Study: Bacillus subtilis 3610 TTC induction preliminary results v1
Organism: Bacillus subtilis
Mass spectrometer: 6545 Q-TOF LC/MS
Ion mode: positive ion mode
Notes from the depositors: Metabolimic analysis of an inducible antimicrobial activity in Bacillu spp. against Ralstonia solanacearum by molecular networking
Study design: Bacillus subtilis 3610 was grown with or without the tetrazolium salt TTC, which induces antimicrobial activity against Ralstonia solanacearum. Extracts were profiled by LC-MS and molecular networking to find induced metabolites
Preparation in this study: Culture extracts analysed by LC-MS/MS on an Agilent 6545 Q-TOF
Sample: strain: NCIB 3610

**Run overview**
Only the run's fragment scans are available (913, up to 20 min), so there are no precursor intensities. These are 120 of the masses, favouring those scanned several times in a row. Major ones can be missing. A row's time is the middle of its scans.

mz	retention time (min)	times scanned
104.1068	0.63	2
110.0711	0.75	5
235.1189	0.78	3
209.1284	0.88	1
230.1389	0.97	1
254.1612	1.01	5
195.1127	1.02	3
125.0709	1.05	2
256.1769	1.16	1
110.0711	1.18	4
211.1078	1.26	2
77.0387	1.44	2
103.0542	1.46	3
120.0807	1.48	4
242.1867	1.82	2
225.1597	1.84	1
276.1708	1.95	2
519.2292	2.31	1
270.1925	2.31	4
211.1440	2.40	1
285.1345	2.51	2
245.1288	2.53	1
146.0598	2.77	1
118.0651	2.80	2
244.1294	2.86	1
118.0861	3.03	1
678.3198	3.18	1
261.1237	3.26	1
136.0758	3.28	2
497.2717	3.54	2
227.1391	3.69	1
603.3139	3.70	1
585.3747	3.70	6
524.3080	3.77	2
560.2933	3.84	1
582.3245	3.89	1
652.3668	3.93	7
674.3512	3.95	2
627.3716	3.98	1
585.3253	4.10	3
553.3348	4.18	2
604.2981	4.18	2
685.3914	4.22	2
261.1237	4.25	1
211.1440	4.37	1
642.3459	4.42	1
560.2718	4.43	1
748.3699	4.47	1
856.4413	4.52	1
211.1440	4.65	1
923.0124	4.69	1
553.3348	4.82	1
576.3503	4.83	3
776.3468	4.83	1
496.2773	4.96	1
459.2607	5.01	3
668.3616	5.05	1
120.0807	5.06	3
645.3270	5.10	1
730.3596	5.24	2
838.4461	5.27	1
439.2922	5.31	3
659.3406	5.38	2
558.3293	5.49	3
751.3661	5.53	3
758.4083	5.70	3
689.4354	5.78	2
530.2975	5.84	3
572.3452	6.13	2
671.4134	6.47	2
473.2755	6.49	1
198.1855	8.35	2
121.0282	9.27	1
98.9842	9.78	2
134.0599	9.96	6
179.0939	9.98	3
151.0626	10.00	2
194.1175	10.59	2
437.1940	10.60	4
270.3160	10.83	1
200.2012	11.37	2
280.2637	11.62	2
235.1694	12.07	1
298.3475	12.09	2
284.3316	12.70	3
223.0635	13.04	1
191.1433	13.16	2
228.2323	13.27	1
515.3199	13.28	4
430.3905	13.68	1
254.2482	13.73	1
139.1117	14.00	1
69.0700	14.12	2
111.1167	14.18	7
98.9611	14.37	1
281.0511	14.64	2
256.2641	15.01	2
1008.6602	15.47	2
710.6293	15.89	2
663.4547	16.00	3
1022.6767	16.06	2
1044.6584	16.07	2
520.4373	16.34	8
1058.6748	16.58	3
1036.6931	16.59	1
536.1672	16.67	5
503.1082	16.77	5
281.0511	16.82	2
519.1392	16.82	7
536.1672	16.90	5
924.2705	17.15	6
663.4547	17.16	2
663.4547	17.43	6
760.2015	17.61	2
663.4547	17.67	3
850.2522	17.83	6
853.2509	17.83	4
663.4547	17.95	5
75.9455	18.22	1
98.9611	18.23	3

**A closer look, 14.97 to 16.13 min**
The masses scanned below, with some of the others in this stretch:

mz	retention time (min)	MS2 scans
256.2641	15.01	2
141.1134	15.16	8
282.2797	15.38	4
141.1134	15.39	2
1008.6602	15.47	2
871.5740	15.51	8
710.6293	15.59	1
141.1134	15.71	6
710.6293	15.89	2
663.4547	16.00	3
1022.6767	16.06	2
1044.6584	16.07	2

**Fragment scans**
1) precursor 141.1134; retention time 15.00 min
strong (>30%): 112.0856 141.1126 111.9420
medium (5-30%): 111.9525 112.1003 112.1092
The ion is C6H13N4+. A better scan would help confirm this.

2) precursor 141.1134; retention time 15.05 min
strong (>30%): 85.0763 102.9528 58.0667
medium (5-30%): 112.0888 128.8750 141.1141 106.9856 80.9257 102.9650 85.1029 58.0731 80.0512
The ion is C6H13N4+. A better scan would help confirm this. Some main peaks are unassigned, so the spectrum may be mixed.

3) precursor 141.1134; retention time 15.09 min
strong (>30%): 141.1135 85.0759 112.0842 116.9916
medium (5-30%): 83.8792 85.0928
Tentatively Methenamine, C1N2CN3CN1CN(C2)C3 or a related isomer (C6H12N4, [M+H]+).

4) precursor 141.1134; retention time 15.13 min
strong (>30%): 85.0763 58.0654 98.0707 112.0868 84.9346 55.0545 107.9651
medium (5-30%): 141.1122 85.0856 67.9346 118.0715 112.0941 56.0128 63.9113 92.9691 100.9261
Tentatively Methenamine, C1N2CN3CN1CN(C2)C3 or a related isomer (C6H12N4, [M+H]+). (p = 0.61).
Chance of each structure for C6H12N4 [M+H]+:
Methenamine, C1N2CN3CN1CN(C2)C3, p=0.44
1,3,5,7-tetrazatricyclo[5.1.1.13,5]decane, C1N2CN1CN1CN(C1)C2, p=0.30
1,3,6,8-tetrazatricyclo[4.3.1.03,8]decane, C1CN2CN3CN1CN2C3, p=0.14
other, p=0.12
Peak formulas, by exact mass:
m/z 55.0545 C4H7+ (C2H6N4 lost)
m/z 58.0654 C3H8N+ (C3H5N3 lost)
m/z 85.0763 C4H9N2+ (C2H4N2 lost)
m/z 98.0707 C4H8N3+ (C2H5N lost)
m/z 112.0868 C5H10N3+ (CH3N lost)
m/z 141.1122 C6H13N4+ precursor

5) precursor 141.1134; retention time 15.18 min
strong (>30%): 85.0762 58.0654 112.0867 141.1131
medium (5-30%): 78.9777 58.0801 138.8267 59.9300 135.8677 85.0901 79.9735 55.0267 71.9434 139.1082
Tentatively Methenamine, C1N2CN3CN1CN(C2)C3 or a related isomer (C6H12N4, [M+H]+). A better scan would help confirm this. (p = 0.57).
Chance of each structure for C6H12N4 [M+H]+:
Methenamine, C1N2CN3CN1CN(C2)C3, p=0.39
1,3,5,7-tetrazatricyclo[5.1.1.13,5]decane, C1N2CN1CN1CN(C1)C2, p=0.27
1,3,6,8-tetrazatricyclo[4.3.1.03,8]decane, C1CN2CN3CN1CN2C3, p=0.13
other, p=0.21
Peak formulas, by exact mass:
m/z 58.0654 C3H8N+ (C3H5N3 lost)
m/z 85.0762 C4H9N2+ (C2H4N2 lost)
m/z 112.0867 C5H10N3+ (CH3N lost)

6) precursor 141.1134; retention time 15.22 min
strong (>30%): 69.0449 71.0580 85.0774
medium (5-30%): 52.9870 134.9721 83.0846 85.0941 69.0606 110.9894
The ion is C6H13N4+.

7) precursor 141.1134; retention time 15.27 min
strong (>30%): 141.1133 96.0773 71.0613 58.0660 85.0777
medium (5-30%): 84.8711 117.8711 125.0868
Tentative composition C6H13N4+.

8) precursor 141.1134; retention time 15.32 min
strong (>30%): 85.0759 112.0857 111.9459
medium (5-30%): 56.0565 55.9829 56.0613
Tentatively Methenamine, C1N2CN3CN1CN(C2)C3 (C6H12N4, [M+H]+).

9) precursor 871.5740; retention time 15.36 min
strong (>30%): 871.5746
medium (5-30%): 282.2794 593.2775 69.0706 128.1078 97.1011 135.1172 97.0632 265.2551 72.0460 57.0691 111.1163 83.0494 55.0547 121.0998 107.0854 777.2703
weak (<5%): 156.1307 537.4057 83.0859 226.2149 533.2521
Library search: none. Formula: undetermined.

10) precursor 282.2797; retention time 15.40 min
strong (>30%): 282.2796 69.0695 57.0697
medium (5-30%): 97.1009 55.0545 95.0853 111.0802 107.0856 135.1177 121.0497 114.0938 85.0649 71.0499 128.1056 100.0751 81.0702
The ion is C18H36NO+. (p = 1.00). Likely class: Fatty Acyls.
Peak formulas, by exact mass:
m/z 55.0545 C4H7+
m/z 57.0697 C4H9+
m/z 69.0695 C5H9+
m/z 71.0499 C4H7O+
m/z 81.0702 C6H9+
m/z 85.0649 C5H9O+
m/z 95.0853 C7H11+
m/z 97.1009 C7H13+
m/z 100.0751 C5H10NO+
m/z 107.0856 C8H11+
m/z 111.0802 C7H11O+
m/z 135.1177 C10H15+
m/z 282.2796 C18H36NO+ precursor

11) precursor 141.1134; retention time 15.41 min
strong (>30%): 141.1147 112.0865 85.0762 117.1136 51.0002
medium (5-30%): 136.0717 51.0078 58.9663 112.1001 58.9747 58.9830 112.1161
Tentatively Methenamine, C1N2CN3CN1CN(C2)C3 (C6H12N4, [M+H]+).

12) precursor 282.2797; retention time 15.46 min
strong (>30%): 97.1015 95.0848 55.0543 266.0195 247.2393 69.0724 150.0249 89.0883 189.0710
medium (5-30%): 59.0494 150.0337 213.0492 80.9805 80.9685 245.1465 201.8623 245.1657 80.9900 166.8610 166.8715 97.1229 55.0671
Tentative composition C18H36NO+. Some main peaks are unassigned, so the spectrum may be mixed.

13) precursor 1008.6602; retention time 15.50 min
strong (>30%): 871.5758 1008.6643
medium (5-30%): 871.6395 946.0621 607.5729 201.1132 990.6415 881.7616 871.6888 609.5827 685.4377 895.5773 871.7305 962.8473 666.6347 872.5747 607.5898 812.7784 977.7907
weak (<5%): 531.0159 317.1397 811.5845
Tentative composition C51H90N7O13+. (p = 0.57).
Peak formulas, by exact mass:
m/z 607.5729 C38H75N2O3+
m/z 871.6395 C46H87N4O11+
m/z 990.6415 C51H88N7O12+ (H2O lost)
m/z 1008.6643 C51H90N7O13+ precursor

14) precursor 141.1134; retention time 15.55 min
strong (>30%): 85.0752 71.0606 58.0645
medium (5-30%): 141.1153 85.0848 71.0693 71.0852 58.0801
The ion is C6H13N4+. (p = 1.00).
Peak formulas, by exact mass:
m/z 58.0645 C3H8N+ (C3H5N3 lost)
m/z 71.0606 C3H7N2+ (C3H6N2 lost)
m/z 85.0752 C4H9N2+ (C2H4N2 lost)

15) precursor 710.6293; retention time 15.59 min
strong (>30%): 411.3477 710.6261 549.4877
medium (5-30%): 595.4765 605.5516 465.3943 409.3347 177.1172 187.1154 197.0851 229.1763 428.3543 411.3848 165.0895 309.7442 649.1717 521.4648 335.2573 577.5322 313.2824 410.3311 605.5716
Tentative composition C43H84NO6+. (p = 0.87). Likely class: Glycerolipids.
Peak formulas, by exact mass:
m/z 335.2573 C21H35O3+
m/z 411.3477 C25H47O4+
m/z 411.3848 C26H51O3+
m/z 465.3943 C29H53O4+
m/z 549.4877 C35H65O4+
m/z 577.5322 C41H69O+
m/z 605.5516 C39H73O4+
m/z 710.6261 C43H84NO6+ precursor

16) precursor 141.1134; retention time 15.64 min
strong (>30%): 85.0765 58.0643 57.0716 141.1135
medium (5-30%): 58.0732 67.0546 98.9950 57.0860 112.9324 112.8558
Tentatively Methenamine, C1N2CN3CN1CN(C2)C3 (C6H12N4, [M+H]+). (p = 0.59).
Chance of each structure for C6H12N4 [M+H]+:
Methenamine, C1N2CN3CN1CN(C2)C3, p=0.59
N=C1C(N)CN2CCCN12, p=0.03
CN1C(=N)NC2CNC1C2 (in silico), p=0.03
other, p=0.35
Peak formulas, by exact mass:
m/z 58.0643 C3H8N+ (C3H5N3 lost)
m/z 85.0765 C4H9N2+ (C2H4N2 lost)
m/z 141.1135 C6H13N4+ precursor

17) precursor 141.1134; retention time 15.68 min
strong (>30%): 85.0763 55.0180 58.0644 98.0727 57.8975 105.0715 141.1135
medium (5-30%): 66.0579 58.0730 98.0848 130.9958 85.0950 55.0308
Tentatively Methenamine, C1N2CN3CN1CN(C2)C3 or a related isomer (C6H12N4, [M+H]+).

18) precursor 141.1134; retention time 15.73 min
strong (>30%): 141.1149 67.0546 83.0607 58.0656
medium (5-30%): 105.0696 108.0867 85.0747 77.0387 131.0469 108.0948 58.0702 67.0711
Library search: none. Tentative formulas, best first: C6H13N4+, score 0.20.

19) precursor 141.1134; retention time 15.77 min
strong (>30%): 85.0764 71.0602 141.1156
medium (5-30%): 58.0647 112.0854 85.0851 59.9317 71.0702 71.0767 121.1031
The ion is C6H13N4+. A better scan would help confirm this. (p = 0.98).
Peak formulas, by exact mass:
m/z 58.0647 C3H8N+ (C3H5N3 lost)
m/z 71.0602 C3H7N2+ (C3H6N2 lost)
m/z 85.0764 C4H9N2+ (C2H4N2 lost)

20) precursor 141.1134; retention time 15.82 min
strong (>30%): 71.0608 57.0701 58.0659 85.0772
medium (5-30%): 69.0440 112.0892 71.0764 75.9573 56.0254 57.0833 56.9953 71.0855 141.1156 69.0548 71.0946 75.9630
The ion is C6H13N4+. (p = 1.00).
Peak formulas, by exact mass:
m/z 57.0701 C4H9+ (C2H4N4 lost)
m/z 58.0659 C3H8N+ (C3H5N3 lost)
m/z 69.0440 C3H5N2+ (C3H8N2 lost)
m/z 71.0608 C3H7N2+ (C3H6N2 lost)

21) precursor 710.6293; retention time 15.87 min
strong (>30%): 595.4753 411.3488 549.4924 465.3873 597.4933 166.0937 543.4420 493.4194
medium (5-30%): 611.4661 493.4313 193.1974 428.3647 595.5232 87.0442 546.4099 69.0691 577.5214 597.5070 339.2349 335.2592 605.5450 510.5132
The ion is C43H84NO6+. A better scan would help confirm this.

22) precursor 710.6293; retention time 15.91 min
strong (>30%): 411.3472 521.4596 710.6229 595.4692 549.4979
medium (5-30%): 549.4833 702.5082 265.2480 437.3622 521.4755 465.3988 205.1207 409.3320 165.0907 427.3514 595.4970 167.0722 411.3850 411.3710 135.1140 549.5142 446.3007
[M+NH4]+ of TG 40:1, C43H80O6 (rule-based lipid annotation).
Peak formulas, by exact mass:
m/z 165.0907 C10H13O2+
m/z 167.0722 C12H9N+•
m/z 409.3320 C25H45O4+
m/z 411.3472 C25H47O4+
m/z 411.3850 C26H51O3+
m/z 437.3622 C27H49O4+
m/z 710.6229 C43H84NO6+ precursor

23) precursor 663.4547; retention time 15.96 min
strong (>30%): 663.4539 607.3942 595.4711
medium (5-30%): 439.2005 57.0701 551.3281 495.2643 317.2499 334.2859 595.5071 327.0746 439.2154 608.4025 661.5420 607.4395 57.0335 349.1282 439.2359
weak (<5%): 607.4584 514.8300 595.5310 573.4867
Tentative composition C42H64O4P+. (p = 0.67).
Chance of each structure for C42H63O4P [M+H]+:
Tris(2,4-di-tert-butylphenyl)phosphate, CC(C)(C)c1ccc(OP(=O)(Oc2ccc(C(C)(C)C)cc2C(C)(C)C)Oc2ccc(C(C)(C)C)cc2C(C)(C)C)c(C(C)(C)C)c1, p=0.24
tris(3,5-ditert-butylphenyl) phosphate, CC(C)(C)c1cc(OP(=O)(Oc2cc(C(C)(C)C)cc(C(C)(C)C)c2)Oc2cc(C(C)(C)C)cc(C(C)(C)C)c2)cc(C(C)(C)C)c1, p=0.07
tris(3,4-ditert-butylphenyl) phosphate, CC(C)(C)c1ccc(OP(=O)(Oc2ccc(C(C)(C)C)c(C(C)(C)C)c2)Oc2ccc(C(C)(C)C)c(C(C)(C)C)c2)cc1C(C)(C)C, p=0.06
tris(2,5-ditert-butylphenyl) phosphate, CC(C)(C)c1ccc(C(C)(C)C)c(OP(=O)(Oc2cc(C(C)(C)C)ccc2C(C)(C)C)Oc2cc(C(C)(C)C)ccc2C(C)(C)C)c1, p=0.06
tris(2,3-ditert-butylphenyl) phosphate, CC(C)(C)c1cccc(OP(=O)(Oc2cccc(C(C)(C)C)c2C(C)(C)C)Oc2cccc(C(C)(C)C)c2C(C)(C)C)c1C(C)(C)C, p=0.04
other, p=0.53
Peak formulas, by exact mass:
m/z 57.0335 C3H5O+
m/z 57.0701 C4H9+
m/z 439.2005 C26H32O4P+
m/z 495.2643 C30H40O4P+
m/z 551.3281 C34H48O4P+
m/z 607.3942 C38H56O4P+ (C4H8 lost)
m/z 663.4539 C42H64O4P+ precursor

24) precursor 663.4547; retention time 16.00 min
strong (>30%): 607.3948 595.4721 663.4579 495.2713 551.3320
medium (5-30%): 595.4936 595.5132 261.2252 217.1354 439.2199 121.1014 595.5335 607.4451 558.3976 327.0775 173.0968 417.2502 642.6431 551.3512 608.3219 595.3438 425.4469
Tentative composition C42H64O4P+.

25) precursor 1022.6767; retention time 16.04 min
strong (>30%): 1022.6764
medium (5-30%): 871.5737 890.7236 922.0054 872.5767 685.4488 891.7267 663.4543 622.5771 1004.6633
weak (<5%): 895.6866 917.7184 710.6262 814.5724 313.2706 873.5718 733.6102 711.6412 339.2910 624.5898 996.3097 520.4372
Tentative composition C52H92N7O13+. A better scan would help confirm this. (p = 0.78).
Chance of each structure for C52H91N7O13 [M+H]+:
Surfactin B, CC(C)CCCCCCCCC1CC(=O)NC(CCC(=O)O)C(=O)NC(CC(C)C)C(=O)NC(CC(C)C)C(=O)NC(C(C)C)C(=O)NC(CC(=O)O)C(=O)NC(CC(C)C)C(=O)NC(CC(C)C)C(=O)O1, p=0.13
Surfactin, CCCCCCCCCCCC1CC(=O)NC(CCC(=O)O)C(=O)NC(CC(C)C)C(=O)NC(CC(C)C)C(=O)NC(C(C)C)C(=O)NC(CC(=O)O)C(=O)NC(CC(C)C)C(=O)NC(CC(C)C)C(=O)O1, p=0.08
other, p=0.79
Peak formulas, by exact mass:
m/z 313.2706 C15H33N6O+
m/z 872.5767 C47H78N5O10+
m/z 1004.6633 C52H90N7O12+ (H2O lost)
m/z 1022.6764 C52H92N7O13+ precursor

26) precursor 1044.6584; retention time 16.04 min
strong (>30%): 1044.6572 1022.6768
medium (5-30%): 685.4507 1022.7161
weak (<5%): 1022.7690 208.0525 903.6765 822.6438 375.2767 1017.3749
Tentative composition C52H91N7NaO13+. This ion alone may not settle the call.

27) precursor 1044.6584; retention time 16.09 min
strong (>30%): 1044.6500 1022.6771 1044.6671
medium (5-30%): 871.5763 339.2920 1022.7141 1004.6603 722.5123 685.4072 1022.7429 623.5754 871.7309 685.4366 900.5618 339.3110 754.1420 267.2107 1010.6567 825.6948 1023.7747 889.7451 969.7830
Tentative composition C52H91N7NaO13+. This ion alone may not settle the call. (p = 0.76).
Peak formulas, by exact mass:
m/z 267.2107 C20H27+
m/z 339.2920 C24H37N+•
m/z 1044.6500 C52H91N7NaO13+ precursor
m/z 1044.6671 C52H91N7NaO13+ precursor

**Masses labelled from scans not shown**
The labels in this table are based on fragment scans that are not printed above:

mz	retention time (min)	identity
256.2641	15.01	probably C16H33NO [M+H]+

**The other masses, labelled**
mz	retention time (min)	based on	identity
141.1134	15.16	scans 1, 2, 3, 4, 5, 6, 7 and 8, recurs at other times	tentatively Methenamine or an isomer, C6H12N4 [M+H]+, usually a lab contaminant (perhaps background, or a peak's tail)
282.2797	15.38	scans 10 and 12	C18H36NO+
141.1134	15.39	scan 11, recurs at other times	tentatively Methenamine, C6H12N4 [M+H]+, usually a lab contaminant (perhaps background, or a peak's tail)
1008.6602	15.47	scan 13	tentatively C51H90N7O13+
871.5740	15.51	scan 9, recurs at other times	unknown (perhaps background, or a peak's tail)
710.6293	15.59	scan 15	tentatively C43H84NO6+
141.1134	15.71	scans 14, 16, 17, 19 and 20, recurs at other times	tentatively Methenamine, C6H12N4 [M+H]+, usually a lab contaminant (perhaps background, or a peak's tail)
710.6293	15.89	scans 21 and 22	TG 40:1, C43H80O6 [M+NH4]+
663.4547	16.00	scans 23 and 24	tentatively C42H64O4P+
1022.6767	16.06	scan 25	tentatively C52H92N7O13+
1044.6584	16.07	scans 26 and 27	tentatively C52H91N7NaO13+